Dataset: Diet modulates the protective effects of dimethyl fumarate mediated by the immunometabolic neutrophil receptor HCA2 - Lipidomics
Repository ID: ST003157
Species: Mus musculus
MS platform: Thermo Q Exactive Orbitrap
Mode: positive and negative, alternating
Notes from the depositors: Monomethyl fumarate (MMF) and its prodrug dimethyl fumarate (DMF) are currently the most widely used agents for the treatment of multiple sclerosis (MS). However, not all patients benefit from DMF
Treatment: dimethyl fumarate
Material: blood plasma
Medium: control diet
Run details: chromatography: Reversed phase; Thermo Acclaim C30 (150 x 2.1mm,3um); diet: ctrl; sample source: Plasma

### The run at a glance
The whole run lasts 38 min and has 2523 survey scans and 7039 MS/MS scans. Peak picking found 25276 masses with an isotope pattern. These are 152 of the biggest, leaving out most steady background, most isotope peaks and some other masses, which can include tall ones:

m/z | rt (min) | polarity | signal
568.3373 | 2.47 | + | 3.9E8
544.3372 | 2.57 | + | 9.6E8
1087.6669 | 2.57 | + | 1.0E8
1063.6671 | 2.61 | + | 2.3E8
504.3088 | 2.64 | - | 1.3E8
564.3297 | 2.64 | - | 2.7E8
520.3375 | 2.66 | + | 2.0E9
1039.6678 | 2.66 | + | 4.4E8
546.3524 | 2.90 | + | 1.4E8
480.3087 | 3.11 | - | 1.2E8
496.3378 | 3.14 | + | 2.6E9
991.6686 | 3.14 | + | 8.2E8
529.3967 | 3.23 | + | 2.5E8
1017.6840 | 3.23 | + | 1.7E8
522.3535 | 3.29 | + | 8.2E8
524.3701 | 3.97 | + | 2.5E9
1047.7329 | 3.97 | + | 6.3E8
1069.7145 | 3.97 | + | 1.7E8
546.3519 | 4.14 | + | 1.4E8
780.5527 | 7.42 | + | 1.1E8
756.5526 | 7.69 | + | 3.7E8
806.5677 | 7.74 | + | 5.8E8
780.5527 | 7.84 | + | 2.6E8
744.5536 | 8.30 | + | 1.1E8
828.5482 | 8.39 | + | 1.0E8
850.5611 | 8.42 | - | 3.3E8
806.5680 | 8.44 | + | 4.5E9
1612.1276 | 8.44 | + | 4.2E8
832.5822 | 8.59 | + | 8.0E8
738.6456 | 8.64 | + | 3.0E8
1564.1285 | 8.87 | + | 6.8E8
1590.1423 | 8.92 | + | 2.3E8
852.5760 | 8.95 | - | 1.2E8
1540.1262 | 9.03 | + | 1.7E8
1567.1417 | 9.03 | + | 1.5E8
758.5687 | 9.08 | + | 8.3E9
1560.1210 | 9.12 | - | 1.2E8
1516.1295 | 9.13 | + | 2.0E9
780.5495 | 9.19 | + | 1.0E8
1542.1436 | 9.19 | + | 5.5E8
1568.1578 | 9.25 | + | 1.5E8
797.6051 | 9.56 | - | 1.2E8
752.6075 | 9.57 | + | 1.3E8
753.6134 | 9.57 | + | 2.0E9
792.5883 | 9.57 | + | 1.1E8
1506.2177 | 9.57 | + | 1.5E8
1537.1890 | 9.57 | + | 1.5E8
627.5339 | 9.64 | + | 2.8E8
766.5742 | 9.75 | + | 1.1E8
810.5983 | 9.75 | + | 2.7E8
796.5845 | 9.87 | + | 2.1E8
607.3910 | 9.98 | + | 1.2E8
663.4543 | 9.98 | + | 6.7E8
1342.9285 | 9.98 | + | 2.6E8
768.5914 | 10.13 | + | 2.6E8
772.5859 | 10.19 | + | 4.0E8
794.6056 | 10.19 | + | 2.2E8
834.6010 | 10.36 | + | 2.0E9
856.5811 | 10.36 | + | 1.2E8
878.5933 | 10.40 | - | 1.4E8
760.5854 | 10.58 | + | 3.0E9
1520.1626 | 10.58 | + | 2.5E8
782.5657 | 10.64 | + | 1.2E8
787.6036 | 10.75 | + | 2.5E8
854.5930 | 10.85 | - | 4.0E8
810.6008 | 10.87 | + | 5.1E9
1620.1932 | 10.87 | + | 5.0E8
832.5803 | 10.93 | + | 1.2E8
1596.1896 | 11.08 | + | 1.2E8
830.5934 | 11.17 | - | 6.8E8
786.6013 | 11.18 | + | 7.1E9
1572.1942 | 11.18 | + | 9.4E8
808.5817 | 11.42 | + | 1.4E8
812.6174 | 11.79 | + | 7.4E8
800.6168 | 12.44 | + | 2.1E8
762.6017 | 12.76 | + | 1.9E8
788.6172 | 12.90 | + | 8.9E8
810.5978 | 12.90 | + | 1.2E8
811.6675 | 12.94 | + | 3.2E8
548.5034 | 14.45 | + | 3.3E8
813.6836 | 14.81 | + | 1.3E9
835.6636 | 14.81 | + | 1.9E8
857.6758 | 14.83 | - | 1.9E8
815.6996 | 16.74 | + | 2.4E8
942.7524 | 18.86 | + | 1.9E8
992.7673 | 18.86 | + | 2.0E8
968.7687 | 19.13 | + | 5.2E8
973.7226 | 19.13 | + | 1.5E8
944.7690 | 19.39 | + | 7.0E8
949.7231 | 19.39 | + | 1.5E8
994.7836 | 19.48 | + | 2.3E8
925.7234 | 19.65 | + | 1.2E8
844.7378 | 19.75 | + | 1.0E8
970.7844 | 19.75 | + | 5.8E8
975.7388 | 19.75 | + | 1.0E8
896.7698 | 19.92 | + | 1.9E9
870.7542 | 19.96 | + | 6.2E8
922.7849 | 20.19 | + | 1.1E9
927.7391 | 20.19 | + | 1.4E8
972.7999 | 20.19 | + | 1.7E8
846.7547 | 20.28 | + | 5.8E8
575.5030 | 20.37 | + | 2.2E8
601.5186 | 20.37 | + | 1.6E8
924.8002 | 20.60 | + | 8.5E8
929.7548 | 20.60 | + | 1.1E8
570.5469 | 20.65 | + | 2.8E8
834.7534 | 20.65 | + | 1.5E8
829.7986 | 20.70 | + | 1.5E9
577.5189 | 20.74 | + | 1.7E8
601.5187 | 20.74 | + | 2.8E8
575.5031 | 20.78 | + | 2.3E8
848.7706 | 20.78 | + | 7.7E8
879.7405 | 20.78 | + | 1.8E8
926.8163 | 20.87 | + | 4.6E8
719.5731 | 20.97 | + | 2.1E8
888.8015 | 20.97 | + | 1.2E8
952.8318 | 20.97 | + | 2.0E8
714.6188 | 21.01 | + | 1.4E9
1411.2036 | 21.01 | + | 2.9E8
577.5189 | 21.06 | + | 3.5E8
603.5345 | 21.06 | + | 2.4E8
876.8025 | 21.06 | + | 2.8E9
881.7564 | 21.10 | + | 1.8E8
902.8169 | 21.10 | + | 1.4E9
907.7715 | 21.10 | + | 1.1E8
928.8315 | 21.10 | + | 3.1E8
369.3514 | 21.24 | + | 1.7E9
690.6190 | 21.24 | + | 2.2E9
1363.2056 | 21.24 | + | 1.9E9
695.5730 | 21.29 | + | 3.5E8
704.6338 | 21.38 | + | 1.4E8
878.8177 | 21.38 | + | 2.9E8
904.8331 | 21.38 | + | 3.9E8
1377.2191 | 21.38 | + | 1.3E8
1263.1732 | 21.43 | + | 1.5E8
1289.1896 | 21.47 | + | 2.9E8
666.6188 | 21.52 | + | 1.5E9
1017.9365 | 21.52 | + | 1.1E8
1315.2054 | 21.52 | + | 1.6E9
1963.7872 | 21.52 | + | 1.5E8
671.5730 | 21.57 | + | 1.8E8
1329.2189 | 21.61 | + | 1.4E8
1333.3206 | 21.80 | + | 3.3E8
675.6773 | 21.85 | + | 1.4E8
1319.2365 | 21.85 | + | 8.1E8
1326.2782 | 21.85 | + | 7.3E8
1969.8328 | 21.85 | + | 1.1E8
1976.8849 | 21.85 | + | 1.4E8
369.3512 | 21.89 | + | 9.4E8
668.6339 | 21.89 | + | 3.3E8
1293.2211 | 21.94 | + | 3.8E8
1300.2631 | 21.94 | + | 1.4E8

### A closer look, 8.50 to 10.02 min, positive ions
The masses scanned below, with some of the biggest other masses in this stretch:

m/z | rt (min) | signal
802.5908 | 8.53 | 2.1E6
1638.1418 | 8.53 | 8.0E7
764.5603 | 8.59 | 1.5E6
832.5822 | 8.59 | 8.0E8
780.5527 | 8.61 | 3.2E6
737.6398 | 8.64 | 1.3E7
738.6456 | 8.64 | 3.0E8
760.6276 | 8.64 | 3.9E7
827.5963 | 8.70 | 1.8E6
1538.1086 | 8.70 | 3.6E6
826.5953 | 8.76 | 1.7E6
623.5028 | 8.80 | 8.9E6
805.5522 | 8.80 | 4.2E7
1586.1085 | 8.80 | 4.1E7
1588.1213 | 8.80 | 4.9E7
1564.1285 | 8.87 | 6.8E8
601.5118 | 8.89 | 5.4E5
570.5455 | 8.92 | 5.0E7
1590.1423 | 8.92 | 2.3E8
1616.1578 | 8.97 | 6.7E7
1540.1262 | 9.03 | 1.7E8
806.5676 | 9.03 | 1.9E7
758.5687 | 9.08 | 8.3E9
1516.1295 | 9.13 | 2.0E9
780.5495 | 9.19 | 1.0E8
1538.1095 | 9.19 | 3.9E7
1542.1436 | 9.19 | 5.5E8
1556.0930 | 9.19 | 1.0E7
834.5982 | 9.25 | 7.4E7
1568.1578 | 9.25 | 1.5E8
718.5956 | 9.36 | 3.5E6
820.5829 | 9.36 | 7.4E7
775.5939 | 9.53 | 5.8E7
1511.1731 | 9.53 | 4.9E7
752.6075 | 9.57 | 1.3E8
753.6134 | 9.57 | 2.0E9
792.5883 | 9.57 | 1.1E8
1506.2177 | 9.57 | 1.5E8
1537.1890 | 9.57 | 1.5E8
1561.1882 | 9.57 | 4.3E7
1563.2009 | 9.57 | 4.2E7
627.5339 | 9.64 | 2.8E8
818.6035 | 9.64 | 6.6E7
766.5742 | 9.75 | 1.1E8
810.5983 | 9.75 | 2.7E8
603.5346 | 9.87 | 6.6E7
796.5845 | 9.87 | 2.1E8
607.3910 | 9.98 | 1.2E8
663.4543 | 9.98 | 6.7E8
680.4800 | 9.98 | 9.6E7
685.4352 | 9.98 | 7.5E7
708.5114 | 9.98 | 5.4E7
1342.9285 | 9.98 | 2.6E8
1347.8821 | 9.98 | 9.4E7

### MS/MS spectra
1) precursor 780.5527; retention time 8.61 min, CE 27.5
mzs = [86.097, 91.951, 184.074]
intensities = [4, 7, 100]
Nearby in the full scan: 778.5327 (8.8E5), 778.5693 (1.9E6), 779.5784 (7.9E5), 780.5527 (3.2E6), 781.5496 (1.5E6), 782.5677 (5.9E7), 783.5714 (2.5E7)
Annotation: PC 36:5, C44H78NO8P, [M+H]+; phosphatidylcholine by its class-specific fragments.
Peaks:
  m/z 184.074 C5H15NO4P+

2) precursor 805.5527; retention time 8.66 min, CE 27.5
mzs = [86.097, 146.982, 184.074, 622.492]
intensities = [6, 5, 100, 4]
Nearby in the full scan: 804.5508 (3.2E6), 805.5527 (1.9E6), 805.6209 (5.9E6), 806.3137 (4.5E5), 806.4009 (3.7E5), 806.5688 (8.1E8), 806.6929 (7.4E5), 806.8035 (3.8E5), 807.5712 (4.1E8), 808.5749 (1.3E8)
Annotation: Tentatively the lipid PC 38:7 (C46H78NO8P, [M+H]+). What was isolated is the M+1 isotope of that ion. The spectrum may be mixed.

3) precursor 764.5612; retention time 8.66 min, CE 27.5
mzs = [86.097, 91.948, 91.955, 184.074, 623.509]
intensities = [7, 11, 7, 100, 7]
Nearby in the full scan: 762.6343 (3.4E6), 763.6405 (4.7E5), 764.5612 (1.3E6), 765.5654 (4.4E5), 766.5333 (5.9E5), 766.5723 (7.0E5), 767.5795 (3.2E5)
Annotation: Lipid: PC O-36:6 (C44H78NO7P, [M+H]+). Sum composition; the individual chains are not resolved.
Peaks:
  m/z 623.509 C41H67O4+
  m/z 184.074 C5H15NO4P+
  m/z 86.097 C5H12N+

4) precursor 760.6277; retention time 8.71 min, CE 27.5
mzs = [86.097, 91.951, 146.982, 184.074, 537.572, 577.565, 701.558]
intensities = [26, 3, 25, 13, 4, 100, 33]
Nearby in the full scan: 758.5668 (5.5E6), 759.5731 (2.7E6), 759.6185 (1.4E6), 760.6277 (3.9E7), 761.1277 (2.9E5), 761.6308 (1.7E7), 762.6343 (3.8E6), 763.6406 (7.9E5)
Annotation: Neutral losses: C3H9N to 701.558. By mass alone: 86.097 C5H12N+.

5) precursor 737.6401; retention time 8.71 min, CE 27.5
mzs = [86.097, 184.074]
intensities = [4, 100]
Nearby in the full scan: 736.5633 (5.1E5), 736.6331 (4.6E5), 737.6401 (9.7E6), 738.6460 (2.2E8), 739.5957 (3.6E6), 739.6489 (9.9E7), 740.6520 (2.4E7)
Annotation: Best ion formula, uncertain: C40H87N3O6P+. What was isolated is the M+1 isotope of that ion.

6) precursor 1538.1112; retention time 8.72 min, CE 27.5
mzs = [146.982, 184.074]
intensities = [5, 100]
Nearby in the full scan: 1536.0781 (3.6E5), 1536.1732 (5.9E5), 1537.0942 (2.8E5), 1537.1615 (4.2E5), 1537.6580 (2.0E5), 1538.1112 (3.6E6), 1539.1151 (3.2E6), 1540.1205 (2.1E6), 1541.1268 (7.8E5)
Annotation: [2M+Na]+ of PC 34:2, C42H80NO8P. This ion alone may not settle the call.
Peaks:
  m/z 146.982 C2H5NaO4P+

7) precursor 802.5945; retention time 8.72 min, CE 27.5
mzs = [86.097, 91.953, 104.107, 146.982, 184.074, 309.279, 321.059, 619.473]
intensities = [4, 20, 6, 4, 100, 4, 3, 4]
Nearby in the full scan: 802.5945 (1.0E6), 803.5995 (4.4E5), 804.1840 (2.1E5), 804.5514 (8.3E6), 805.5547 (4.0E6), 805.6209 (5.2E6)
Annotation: Probably PC 36:2;O, C44H84NO9P, as [M+H]+.
Peaks:
  m/z 619.473 C34H68O7P+
  m/z 184.074 C5H15NO4P+
  m/z 104.107 C5H14NO+

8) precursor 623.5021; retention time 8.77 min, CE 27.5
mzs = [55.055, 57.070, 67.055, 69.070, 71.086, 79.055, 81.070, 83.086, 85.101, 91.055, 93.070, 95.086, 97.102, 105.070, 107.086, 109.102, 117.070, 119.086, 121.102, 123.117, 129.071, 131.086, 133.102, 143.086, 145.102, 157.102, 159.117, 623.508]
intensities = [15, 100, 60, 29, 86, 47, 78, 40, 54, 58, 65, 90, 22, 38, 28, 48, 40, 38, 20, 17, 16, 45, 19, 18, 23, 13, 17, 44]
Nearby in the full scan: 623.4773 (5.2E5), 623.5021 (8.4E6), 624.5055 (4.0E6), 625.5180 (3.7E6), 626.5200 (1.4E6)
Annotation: Best ion formula, uncertain: C41H67O4+.
Peaks:
  m/z 623.508 C41H67O4+ precursor
  m/z 159.117 C12H15+
  m/z 157.102 C12H13+
  m/z 145.102 C11H13+
  m/z 143.086 C11H11+
  m/z 133.102 C10H13+
  m/z 131.086 C10H11+
  m/z 129.071 C10H9+
  m/z 123.117 C9H15+
  m/z 121.102 C9H13+
  m/z 119.086 C9H11+
  m/z 117.070 C9H9+
  m/z 109.102 C8H13+
  m/z 107.086 C8H11+
  m/z 105.070 C8H9+
  m/z 97.102 C7H13+
  m/z 95.086 C7H11+
  m/z 93.070 C7H9+
  m/z 91.055 C7H7+
  m/z 85.101 C6H13+
  m/z 83.086 C6H11+
  m/z 81.070 C6H9+
  m/z 79.055 C6H7+
  m/z 71.086 C5H11+
  m/z 69.070 C5H9+
  m/z 67.055 C5H7+
  m/z 57.070 C4H9+
  m/z 55.055 C4H7+

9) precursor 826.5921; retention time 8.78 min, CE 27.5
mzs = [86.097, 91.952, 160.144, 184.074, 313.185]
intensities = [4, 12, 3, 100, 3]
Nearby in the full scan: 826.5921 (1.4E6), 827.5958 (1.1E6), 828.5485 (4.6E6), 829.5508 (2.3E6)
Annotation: Tentatively the lipid PC 38:4;O (C46H84NO9P, [M+H]+). A better scan would help confirm this.
Peaks:
  m/z 184.074 C5H15NO4P+

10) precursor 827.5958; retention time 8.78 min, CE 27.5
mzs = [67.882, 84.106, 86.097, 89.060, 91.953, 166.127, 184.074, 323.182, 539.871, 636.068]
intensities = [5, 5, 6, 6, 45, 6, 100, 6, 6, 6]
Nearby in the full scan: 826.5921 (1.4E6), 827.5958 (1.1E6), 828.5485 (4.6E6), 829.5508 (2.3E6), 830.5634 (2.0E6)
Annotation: Tentatively the lipid PC 38:4;O (C46H84NO9P, [M+H]+). What was isolated is the M+1 isotope of that ion.

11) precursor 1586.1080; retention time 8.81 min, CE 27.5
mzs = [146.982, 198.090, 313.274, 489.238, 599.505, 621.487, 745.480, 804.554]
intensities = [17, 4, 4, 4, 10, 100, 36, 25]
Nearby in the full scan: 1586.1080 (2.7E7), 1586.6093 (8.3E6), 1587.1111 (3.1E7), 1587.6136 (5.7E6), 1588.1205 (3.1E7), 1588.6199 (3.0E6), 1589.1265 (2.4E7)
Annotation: Best ion formula, uncertain: C88H160N2NaO16P2+. This ion alone may not settle the call. Much of the strong signal is not assigned to this ion.

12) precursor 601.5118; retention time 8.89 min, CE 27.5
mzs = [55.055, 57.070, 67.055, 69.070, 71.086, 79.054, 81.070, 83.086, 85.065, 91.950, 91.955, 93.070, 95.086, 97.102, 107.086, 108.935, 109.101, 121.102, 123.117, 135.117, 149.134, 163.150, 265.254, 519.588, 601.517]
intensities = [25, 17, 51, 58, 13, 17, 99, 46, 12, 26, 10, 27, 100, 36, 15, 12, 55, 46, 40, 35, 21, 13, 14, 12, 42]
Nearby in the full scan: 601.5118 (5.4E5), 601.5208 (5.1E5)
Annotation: By mass alone: 163.150 C12H19+, 149.134 C11H17+, 135.117 C10H15+, 123.117 C9H15+, 121.102 C9H13+, 109.101 C8H13+, 107.086 C8H11+, 97.102 C7H13+, 95.086 C7H11+, 93.070 C7H9+, 83.086 C6H11+, 81.070 C6H9+, 79.054 C6H7+, 71.086 C5H11+, 69.070 C5H9+, 67.055 C5H7+, 57.070 C4H9+, 55.055 C4H7+. Ranked ion formulas (unconfirmed): C34H69N2O6+, score 0.09.

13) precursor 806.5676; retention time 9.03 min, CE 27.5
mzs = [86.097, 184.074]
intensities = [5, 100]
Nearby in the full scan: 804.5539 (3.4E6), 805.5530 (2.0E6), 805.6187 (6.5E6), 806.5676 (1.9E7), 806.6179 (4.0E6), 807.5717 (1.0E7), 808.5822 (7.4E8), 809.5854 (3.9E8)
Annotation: Lipid: PC 38:6 (C46H80NO8P, [M+H]+). Only the total of carbons and double bonds is known.
Peaks:
  m/z 184.074 C5H15NO4P+
  m/z 86.097 C5H12N+

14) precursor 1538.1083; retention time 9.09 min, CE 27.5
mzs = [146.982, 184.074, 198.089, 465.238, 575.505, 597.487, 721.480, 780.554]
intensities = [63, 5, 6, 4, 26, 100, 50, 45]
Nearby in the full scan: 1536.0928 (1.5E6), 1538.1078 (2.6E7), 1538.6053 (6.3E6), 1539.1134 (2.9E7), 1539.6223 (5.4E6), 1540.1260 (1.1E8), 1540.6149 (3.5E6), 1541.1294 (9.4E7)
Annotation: Best ion formula, uncertain: C84H160N2NaO16P2+. This ion alone may not settle the call. Much of the strong signal is not assigned to this ion.

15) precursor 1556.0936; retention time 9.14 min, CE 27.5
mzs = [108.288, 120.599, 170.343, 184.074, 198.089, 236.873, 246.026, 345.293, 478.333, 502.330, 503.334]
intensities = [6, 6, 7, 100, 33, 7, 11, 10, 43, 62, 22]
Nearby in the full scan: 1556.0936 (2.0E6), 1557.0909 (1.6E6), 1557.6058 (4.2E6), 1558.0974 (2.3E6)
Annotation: Likely multiply charged ion. This ion alone may not settle the call.

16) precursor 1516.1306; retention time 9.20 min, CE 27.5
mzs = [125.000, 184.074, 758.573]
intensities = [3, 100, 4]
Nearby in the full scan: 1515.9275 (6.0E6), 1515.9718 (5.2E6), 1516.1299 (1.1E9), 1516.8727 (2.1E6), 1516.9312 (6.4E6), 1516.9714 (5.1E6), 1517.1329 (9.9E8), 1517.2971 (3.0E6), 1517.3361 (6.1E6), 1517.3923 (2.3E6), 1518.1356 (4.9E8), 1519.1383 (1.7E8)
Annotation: [2M+H]+ of PC 34:2, C42H80NO8P. This ion alone may not settle the call.
Peaks:
  m/z 184.074 C5H15NO4P+

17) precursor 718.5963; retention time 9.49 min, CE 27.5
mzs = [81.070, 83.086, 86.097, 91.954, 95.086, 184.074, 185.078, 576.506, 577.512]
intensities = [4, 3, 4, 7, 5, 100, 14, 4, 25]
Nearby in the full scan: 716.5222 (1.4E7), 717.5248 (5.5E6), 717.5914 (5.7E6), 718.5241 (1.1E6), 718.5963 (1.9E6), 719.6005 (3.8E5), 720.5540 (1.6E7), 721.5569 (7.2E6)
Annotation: [M+H]+ of SM 35:1;O2, C40H81N2O6P. What was isolated is the M+1 isotope of that ion.

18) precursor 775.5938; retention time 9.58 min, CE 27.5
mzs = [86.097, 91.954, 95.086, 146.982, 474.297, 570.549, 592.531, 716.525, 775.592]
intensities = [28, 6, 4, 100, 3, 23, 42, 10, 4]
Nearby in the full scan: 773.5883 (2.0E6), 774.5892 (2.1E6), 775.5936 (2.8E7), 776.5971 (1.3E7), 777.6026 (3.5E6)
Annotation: Best ion formula, uncertain: C42H84N2O8P+. This ion alone may not settle the call. Much of the strong signal is not assigned to this ion.

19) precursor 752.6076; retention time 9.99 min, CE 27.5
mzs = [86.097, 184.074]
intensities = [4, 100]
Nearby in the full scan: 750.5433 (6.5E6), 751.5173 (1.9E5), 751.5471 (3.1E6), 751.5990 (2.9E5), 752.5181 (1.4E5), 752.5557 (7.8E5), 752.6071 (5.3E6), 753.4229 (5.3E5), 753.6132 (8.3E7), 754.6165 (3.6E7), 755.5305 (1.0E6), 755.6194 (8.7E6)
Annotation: No confident match or formula.

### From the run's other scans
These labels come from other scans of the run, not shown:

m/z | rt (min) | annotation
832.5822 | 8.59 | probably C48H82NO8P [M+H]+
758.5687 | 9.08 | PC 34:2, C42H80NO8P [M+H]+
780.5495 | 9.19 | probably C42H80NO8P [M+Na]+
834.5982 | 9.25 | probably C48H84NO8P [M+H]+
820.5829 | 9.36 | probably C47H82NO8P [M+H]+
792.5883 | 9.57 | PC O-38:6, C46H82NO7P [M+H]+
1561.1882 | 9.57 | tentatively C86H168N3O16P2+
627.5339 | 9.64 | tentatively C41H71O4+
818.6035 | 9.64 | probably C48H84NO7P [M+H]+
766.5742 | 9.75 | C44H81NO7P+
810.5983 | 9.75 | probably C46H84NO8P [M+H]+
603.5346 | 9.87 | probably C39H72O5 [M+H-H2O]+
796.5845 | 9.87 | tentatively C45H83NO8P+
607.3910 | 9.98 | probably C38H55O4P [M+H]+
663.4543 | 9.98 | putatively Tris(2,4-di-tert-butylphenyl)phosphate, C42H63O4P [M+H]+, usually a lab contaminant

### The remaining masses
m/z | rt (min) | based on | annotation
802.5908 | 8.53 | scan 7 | likely PC 36:2;O, C44H84NO9P [M+H]+
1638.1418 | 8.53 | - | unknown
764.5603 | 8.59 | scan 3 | PC O-36:6, C44H78NO7P [M+H]+
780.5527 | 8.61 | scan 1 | PC 36:5, C44H78NO8P [M+H]+
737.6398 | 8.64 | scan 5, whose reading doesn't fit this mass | unknown
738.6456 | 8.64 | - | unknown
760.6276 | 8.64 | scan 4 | unknown
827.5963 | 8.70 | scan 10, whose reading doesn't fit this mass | unknown
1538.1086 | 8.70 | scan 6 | likely PC 34:2, C42H80NO8P [2M+Na]+
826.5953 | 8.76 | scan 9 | tentatively PC 38:4;O, C46H84NO9P [M+H]+
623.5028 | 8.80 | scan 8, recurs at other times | tentatively C41H67O4+ (perhaps background, or a peak's tail)
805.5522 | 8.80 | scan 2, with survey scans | probably an isotope peak of 804.5484
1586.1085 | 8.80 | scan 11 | tentatively C88H160N2NaO16P2+ (the spectrum may be mixed)
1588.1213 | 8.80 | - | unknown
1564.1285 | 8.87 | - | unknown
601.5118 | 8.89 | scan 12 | unknown
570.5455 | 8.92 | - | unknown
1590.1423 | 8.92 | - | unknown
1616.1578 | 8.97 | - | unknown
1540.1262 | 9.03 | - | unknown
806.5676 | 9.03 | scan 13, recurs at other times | PC 38:6, C46H80NO8P [M+H]+ (perhaps background, or a peak's tail)
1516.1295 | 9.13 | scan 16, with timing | probably [2M+H]+ of the molecule that gives 758.5687 (PC 34:2)
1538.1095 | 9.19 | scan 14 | tentatively C84H160N2NaO16P2+ (the spectrum may be mixed)
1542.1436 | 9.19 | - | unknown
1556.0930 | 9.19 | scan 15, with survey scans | probably an isotope peak of 1555.5963
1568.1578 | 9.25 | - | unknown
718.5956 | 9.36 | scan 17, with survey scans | probably an isotope peak of 717.5912
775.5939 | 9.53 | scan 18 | tentatively C42H84N2O8P+ (the spectrum may be mixed)
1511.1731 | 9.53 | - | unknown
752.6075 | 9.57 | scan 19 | unknown
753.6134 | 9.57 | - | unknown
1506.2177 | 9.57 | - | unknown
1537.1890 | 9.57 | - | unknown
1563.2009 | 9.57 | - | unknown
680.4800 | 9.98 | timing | probably [M+NH4]+ of the molecule that gives 663.4543 (putatively Tris(2,4-di-tert-butylphenyl)phosphate), usually a lab contaminant
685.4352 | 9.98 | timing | probably [M+Na]+ of the molecule that gives 663.4543 (putatively Tris(2,4-di-tert-butylphenyl)phosphate), usually a lab contaminant
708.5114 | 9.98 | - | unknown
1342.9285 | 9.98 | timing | probably [2M+NH4]+ of the molecule that gives 663.4543 (putatively Tris(2,4-di-tert-butylphenyl)phosphate), usually a lab contaminant
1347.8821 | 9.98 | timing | probably [2M+Na]+ of the molecule that gives 663.4543 (putatively Tris(2,4-di-tert-butylphenyl)phosphate), usually a lab contaminant

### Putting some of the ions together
- At 9.08 min, 2 masses probably come from one molecule, PC 34:2 (C42H80NO8P): 758.5687 [M+H]+ and 1516.1295 [2M+H]+.
- At 9.98 min, 5 masses probably come from one molecule, putatively Tris(2,4-di-tert-butylphenyl)phosphate (C42H63O4P), usually a lab contaminant: 663.4543 [M+H]+, 685.4352 [M+Na]+, 680.4800 [M+NH4]+, 1347.8821 [2M+Na]+ and 1342.9285 [2M+NH4]+.